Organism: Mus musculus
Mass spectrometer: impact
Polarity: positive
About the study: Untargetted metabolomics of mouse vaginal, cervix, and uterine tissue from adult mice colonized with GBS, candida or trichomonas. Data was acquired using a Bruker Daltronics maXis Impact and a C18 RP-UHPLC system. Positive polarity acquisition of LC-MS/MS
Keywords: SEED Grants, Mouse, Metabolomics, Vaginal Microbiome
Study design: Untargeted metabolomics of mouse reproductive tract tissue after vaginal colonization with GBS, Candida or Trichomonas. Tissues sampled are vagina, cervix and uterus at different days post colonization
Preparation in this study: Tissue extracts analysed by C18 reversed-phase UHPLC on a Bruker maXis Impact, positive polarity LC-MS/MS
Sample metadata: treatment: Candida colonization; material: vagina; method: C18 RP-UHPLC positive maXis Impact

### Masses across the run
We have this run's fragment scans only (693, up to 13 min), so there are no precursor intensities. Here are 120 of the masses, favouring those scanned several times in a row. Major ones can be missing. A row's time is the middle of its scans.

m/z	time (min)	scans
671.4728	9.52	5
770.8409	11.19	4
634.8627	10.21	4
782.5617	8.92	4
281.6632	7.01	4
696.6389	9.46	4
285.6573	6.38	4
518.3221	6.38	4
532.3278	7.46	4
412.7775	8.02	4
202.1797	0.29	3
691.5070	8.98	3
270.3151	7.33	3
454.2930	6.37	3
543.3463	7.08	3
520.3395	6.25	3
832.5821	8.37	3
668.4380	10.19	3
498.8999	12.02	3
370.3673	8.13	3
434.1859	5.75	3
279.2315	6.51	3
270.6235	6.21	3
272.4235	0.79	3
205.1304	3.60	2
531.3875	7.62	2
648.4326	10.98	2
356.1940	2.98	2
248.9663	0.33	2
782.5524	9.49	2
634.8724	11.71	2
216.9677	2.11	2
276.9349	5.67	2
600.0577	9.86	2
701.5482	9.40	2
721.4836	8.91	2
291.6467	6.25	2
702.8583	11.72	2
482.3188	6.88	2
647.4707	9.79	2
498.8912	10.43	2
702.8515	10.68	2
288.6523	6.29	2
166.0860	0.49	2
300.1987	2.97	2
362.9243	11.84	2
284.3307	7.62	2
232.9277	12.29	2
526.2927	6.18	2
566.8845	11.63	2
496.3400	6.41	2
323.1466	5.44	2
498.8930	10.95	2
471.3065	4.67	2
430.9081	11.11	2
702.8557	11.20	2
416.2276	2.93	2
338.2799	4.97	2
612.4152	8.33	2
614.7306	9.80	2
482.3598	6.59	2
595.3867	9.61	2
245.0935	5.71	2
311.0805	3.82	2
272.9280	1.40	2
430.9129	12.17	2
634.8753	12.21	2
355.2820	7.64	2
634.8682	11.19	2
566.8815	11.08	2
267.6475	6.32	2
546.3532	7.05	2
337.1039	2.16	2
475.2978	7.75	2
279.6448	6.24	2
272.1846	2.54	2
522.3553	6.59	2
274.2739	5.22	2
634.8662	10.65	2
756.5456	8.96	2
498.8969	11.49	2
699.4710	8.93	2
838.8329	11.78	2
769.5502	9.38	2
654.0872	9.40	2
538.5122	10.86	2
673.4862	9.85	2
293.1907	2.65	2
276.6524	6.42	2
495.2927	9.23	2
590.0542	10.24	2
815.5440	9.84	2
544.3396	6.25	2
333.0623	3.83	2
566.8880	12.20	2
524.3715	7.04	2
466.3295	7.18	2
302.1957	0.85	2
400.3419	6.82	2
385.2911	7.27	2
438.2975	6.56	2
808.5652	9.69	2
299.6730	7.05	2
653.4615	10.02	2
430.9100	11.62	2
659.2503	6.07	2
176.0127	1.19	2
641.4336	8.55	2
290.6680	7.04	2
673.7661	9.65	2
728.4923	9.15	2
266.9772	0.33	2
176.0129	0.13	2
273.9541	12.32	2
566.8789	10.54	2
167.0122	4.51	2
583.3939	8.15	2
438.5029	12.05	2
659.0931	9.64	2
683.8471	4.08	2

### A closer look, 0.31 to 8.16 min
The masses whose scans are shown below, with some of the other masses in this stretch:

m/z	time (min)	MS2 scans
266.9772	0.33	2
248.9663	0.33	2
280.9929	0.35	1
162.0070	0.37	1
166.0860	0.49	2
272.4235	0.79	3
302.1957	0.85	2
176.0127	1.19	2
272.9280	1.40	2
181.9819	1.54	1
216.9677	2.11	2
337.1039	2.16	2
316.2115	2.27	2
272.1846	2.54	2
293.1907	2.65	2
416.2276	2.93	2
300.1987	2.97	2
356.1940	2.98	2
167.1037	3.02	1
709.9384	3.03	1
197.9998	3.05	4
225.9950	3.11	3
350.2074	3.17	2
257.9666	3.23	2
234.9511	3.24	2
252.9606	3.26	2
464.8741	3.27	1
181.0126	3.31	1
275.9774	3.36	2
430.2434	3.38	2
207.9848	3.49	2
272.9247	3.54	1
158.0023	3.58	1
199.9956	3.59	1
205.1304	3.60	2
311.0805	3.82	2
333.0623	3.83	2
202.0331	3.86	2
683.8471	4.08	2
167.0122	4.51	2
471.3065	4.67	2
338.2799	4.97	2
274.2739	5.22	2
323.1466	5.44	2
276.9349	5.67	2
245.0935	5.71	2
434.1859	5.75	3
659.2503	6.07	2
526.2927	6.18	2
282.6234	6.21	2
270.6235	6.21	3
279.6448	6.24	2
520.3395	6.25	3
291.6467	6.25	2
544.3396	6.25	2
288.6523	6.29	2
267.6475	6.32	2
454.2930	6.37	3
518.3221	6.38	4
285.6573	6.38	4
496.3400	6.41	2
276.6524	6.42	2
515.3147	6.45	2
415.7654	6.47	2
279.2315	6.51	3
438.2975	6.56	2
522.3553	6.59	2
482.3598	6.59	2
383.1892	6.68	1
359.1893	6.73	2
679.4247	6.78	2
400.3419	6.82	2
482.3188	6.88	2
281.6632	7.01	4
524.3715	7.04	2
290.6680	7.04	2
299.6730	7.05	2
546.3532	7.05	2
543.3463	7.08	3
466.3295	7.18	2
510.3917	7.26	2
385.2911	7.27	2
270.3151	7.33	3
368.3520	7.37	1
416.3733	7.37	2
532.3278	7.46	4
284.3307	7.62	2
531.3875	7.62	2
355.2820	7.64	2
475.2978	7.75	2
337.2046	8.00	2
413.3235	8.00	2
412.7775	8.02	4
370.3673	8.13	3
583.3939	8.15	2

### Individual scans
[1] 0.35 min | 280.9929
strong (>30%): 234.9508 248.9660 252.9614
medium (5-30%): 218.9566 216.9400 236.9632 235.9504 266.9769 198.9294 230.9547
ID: Likely inorganic or metal-containing ion. (p = 0.80)

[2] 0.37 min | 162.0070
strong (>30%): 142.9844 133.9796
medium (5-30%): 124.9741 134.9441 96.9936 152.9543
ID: Likely inorganic or metal-containing ion. (p = 0.80)

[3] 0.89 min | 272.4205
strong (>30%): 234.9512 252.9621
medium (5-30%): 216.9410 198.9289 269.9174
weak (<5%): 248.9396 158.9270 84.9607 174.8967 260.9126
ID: Likely inorganic or metal-containing ion. (p = 0.80)

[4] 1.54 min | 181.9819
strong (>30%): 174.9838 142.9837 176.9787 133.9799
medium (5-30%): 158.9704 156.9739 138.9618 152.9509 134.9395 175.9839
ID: Likely inorganic or metal-containing ion. (p = 0.80)

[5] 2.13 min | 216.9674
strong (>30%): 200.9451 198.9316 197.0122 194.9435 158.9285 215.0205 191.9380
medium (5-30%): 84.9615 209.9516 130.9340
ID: Likely inorganic or metal-containing ion. (p = 0.80)

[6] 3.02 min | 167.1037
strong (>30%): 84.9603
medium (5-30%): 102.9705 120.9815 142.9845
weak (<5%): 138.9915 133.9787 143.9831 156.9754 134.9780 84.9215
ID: Likely inorganic or metal-containing ion. (p = 0.80)

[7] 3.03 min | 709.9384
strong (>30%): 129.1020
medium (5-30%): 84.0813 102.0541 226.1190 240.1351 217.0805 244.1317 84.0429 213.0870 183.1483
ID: No formula scored well. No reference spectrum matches.

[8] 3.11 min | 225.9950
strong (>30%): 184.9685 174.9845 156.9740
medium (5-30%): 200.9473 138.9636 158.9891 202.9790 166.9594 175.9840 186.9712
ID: Likely inorganic or metal-containing ion. (p = 0.80)

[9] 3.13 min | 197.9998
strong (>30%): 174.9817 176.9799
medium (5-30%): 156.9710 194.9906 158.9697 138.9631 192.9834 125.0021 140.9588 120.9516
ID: Likely inorganic or metal-containing ion. (p = 0.80)

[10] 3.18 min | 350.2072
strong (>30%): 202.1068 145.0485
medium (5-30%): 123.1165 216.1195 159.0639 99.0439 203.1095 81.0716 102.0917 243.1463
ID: Ion C18H28N3O4+, likely [M+H]+ of C18H27N3O4; structure open. This scan alone may not settle the call. (p = 0.75).
Possible structures for C18H27N3O4 [M+H]+ (probability):
  Leu-Ala-Phe, CC(C)CC(N)C(=O)NC(C)C(=O)NC(Cc1ccccc1)C(=O)O (0.06)
  Phe-Ala-Ile, CCC(C)C(NC(=O)C(C)NC(=O)C(N)Cc1ccccc1)C(=O)O (0.06)
  Phe-Ile-Ala, CCC(C)C(NC(=O)C(N)Cc1ccccc1)C(=O)NC(C)C(=O)O (0.04)
  Ala-Phe-Leu, CC(C)CC(NC(=O)C(Cc1ccccc1)NC(=O)C(C)N)C(=O)O (0.04)
  Phe-Leu-Ala, CC(C)CC(NC(=O)C(N)Cc1ccccc1)C(=O)NC(C)C(=O)O (0.04)
  not listed (0.76)

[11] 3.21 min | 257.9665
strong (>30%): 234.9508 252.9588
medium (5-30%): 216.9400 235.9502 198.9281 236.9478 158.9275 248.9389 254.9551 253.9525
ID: Likely inorganic or metal-containing ion. (p = 0.80)

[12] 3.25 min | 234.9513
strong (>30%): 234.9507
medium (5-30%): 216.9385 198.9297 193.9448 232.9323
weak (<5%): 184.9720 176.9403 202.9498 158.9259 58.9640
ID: Likely inorganic or metal-containing ion. (p = 0.80)

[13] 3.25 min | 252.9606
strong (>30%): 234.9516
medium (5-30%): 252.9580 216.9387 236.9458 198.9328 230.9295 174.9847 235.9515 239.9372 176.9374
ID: Likely inorganic or metal-containing ion. (p = 0.80)

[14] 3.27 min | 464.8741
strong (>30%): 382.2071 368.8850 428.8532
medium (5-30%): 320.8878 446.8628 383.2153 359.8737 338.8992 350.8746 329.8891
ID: Likely inorganic or metal-containing ion. (p = 0.80)

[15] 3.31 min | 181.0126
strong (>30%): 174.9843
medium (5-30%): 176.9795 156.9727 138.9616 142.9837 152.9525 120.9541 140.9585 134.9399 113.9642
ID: Likely inorganic or metal-containing ion. (p = 0.80)

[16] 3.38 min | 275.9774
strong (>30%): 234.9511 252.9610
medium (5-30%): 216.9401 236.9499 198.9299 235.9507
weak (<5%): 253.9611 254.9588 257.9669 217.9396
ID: Likely inorganic or metal-containing ion. (p = 0.80)

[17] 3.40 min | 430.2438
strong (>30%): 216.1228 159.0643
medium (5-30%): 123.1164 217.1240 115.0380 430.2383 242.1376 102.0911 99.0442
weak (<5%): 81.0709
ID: Likely COC(=O)CCC(=O)OCCN1C(C)(C)CC(OC(=O)CCC(=O)OC)CC1(C)C (C21H35NO8, [M+H]+). (p = 0.78). Class: Carboxylic acids and derivatives.
Possible structures for C21H35NO8 [M+H]+ (probability):
  COC(=O)CCC(=O)OCCN1C(C)(C)CC(OC(=O)CCC(=O)OC)CC1(C)C (0.78)
  not listed (0.22)

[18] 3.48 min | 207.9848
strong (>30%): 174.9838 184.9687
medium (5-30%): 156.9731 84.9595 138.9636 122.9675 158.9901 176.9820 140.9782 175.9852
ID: Likely inorganic or metal-containing ion. (p = 0.80)

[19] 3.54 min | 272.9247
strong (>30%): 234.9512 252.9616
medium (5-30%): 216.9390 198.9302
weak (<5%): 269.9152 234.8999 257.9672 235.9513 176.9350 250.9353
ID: Likely inorganic or metal-containing ion. (p = 0.80)

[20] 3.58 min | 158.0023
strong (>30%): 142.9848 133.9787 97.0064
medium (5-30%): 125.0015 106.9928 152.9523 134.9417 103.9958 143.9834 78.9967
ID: Likely inorganic or metal-containing ion. (p = 0.80)

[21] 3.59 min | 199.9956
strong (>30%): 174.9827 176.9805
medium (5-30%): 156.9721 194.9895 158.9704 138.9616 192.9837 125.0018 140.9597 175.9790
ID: Likely inorganic or metal-containing ion. (p = 0.80)

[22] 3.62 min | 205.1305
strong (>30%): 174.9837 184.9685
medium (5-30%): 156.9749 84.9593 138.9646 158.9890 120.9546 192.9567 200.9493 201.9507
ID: Likely inorganic or metal-containing ion. (p = 0.80)

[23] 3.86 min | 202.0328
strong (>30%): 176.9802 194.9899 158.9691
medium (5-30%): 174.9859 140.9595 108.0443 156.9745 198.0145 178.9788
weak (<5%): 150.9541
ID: Likely inorganic or metal-containing ion. (p = 0.80)

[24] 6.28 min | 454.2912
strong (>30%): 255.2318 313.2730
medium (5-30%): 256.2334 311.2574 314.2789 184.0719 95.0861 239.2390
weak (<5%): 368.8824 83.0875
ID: Best ion formula, uncertain: C21H45NO7P+. This scan alone may not settle the call. (p = 0.71)

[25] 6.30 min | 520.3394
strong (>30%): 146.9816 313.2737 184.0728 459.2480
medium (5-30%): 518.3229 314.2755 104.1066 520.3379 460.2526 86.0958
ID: Ion formula C26H51NO7P+; adduct and structure open.

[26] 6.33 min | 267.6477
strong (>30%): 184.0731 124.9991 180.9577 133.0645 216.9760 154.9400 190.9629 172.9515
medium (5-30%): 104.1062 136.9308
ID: Likely inorganic or metal-containing ion. This scan alone may not settle the call. (p = 0.78)

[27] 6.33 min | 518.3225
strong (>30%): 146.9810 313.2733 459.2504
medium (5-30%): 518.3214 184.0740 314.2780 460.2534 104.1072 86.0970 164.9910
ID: A weak lead: LPC 16:0, C24H50NO7P, [M+Na]+. (p = 0.69)

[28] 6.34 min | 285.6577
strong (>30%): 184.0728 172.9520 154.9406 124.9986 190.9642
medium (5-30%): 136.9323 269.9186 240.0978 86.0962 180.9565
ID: Likely inorganic or metal-containing ion. This scan alone may not settle the call. (p = 0.78)

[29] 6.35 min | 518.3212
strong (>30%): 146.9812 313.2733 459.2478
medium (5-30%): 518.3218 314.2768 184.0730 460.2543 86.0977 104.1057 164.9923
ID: Losses from the precursor: C3H9N to 459.2478. Fragments: 459.2478 C21H41NaO7P+, 313.2733 C19H37O3+, 164.9923 C2H7NaO5P+, 146.9812 C2H5NaO4P+. A weak lead: LPC 16:0, C24H50NO7P, [M+Na]+. (p = 0.69)

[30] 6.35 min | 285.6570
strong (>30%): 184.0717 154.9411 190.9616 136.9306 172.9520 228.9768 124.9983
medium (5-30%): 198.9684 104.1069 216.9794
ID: Likely inorganic or metal-containing ion. This scan alone may not settle the call. (p = 0.75)

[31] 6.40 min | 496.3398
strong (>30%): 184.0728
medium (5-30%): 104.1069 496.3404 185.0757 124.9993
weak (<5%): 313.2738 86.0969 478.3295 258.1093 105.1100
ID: Comes out with scan 27, and together they fit one molecule, C24H50NO7P, as [M+Na]+ there and [M+H]+ here. lysophosphatidylcholine; LPC 16:0; C24H50NO7P; [M+H]+.

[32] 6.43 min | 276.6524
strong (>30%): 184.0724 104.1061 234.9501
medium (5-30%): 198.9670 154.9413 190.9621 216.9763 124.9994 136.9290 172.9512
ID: Likely inorganic or metal-containing ion. This scan alone may not settle the call. (p = 0.78)

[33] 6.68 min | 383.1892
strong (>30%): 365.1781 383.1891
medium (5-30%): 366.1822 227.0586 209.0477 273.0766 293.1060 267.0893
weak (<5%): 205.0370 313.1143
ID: Losses from the precursor: H2O to 365.1781. Candidate ion formulas, none certain: C22H28N2O2P+, score 0.16. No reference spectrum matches.

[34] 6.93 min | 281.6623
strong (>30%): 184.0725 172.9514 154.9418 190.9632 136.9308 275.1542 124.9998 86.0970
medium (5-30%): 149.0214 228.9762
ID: Likely inorganic or metal-containing ion. (p = 0.80)

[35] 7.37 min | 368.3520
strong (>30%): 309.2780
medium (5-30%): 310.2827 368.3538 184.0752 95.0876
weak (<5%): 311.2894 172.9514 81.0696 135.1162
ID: Losses from the precursor: C3H9N to 309.2780. Ion C23H46NO2+, likely [M]+ of C23H46NO2; structure open. (p = 0.83)

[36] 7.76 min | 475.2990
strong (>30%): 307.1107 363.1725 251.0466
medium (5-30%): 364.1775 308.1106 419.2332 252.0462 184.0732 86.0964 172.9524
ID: Ion C28H44O4P+, likely [M+H]+ of C28H43O4P; structure open.

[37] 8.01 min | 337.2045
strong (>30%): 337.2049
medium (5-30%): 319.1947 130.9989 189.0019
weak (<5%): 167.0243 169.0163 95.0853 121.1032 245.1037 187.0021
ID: Best ion formula, uncertain: C19H30ClN2O+. This scan alone may not settle the call.

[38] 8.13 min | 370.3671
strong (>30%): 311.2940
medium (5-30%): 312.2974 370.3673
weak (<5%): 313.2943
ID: Losses from the precursor: C3H9N to 311.2940. [M]+ of C23H48NO2; probably Choline stearate, CCCCCCCCCCCCCCCCCC(=O)OCC[N+](C)(C)C or a near isomer. (p = 0.80)

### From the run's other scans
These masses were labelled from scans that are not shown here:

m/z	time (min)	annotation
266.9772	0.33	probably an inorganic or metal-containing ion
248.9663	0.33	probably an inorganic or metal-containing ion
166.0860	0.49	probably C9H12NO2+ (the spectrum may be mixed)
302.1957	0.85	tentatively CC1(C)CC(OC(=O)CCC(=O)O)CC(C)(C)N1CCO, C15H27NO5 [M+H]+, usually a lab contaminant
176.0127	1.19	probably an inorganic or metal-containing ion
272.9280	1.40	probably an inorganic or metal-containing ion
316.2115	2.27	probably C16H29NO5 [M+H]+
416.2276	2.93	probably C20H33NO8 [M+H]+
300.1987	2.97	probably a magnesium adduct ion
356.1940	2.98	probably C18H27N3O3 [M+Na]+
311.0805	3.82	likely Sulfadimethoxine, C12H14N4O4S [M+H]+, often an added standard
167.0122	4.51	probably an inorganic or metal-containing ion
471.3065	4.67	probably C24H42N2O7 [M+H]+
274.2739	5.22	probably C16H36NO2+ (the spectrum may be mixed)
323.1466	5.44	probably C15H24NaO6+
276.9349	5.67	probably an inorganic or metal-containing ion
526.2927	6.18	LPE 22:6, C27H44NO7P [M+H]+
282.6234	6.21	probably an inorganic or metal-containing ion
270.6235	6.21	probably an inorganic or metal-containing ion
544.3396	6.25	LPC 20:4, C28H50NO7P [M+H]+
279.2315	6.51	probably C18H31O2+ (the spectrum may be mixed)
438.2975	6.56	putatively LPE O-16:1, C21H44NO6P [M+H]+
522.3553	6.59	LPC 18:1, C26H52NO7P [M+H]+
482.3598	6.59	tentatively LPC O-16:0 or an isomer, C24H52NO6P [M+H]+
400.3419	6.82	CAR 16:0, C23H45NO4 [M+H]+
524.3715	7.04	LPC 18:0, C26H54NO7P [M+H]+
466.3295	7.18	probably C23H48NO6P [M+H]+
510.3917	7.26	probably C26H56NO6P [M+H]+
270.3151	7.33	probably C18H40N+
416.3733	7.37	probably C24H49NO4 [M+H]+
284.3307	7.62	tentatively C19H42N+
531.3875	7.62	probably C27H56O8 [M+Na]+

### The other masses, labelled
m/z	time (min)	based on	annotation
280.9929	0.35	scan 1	probably an inorganic or metal-containing ion
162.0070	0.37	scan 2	probably an inorganic or metal-containing ion
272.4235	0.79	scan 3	probably an inorganic or metal-containing ion
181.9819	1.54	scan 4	probably an inorganic or metal-containing ion
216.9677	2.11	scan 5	probably an inorganic or metal-containing ion
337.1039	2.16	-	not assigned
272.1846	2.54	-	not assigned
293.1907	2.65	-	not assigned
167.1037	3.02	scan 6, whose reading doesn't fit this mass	not assigned
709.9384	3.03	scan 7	not assigned
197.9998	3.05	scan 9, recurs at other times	probably an inorganic or metal-containing ion (perhaps background, or a peak's tail)
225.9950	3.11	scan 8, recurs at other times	probably an inorganic or metal-containing ion (perhaps background, or a peak's tail)
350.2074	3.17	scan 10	probably C18H27N3O4 [M+H]+
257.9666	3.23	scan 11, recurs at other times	probably an inorganic or metal-containing ion (perhaps background, or a peak's tail)
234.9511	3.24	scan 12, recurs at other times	probably an inorganic or metal-containing ion (perhaps background, or a peak's tail)
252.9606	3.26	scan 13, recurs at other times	probably an inorganic or metal-containing ion (perhaps background, or a peak's tail)
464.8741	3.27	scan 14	probably an inorganic or metal-containing ion
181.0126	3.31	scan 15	probably an inorganic or metal-containing ion
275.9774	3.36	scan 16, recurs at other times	probably an inorganic or metal-containing ion (perhaps background, or a peak's tail)
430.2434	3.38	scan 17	likely COC(=O)CCC(=O)OCCN1C(C)(C)CC(OC(=O)CCC(=O)OC)CC1(C)C, C21H35NO8 [M+H]+, usually a lab contaminant
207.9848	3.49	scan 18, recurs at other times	probably an inorganic or metal-containing ion (perhaps background, or a peak's tail)
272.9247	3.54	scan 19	probably an inorganic or metal-containing ion
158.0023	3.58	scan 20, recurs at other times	probably an inorganic or metal-containing ion (perhaps background, or a peak's tail)
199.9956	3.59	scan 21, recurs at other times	probably an inorganic or metal-containing ion (perhaps background, or a peak's tail)
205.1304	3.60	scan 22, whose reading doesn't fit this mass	not assigned
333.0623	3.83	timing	probably [M+Na]+ of the molecule that gives 311.0805 (likely Sulfadimethoxine), often an added standard
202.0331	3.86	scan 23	probably an inorganic or metal-containing ion
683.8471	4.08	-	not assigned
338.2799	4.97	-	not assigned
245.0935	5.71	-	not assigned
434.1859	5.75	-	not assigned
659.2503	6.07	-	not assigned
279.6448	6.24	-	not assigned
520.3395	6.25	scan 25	probably C26H51NO7P+
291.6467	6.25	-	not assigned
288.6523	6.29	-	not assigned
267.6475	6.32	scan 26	probably an inorganic or metal-containing ion
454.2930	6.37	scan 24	tentatively C21H45NO7P+
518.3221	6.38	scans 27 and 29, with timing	probably [M+Na]+ of the molecule that gives 496.3400 (LPC 16:0)
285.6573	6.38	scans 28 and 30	probably an inorganic or metal-containing ion
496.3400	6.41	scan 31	LPC 16:0, C24H50NO7P [M+H]+
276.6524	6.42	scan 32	probably an inorganic or metal-containing ion
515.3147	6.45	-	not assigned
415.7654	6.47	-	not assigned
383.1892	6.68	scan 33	not assigned
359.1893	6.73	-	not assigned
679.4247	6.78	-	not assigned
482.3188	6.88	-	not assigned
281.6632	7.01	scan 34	probably an inorganic or metal-containing ion
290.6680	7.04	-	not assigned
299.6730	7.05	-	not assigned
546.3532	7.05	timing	probably [M+Na]+ of the molecule that gives 524.3715 (LPC 18:0)
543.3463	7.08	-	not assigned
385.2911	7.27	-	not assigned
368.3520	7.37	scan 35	probably C23H46NO2 [M]+
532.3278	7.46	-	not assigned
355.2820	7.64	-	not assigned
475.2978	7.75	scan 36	probably C28H43O4P [M+H]+
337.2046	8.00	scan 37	tentatively C19H30ClN2O+
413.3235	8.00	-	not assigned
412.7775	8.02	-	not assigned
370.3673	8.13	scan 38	likely Choline stearate or an isomer, C23H48NO2 [M]+
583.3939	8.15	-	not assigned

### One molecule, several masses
- At 3.82 min, 2 masses probably come from one molecule, likely Sulfadimethoxine (C12H14N4O4S), often an added standard: 311.0805 [M+H]+ and 333.0623 [M+Na]+.
- At 6.41 min, 2 masses probably come from one molecule, LPC 16:0 (C24H50NO7P): 496.3400 [M+H]+ and 518.3221 [M+Na]+.
- At 7.04 min, 2 masses probably come from one molecule, LPC 18:0 (C26H54NO7P): 524.3715 [M+H]+ and 546.3532 [M+Na]+.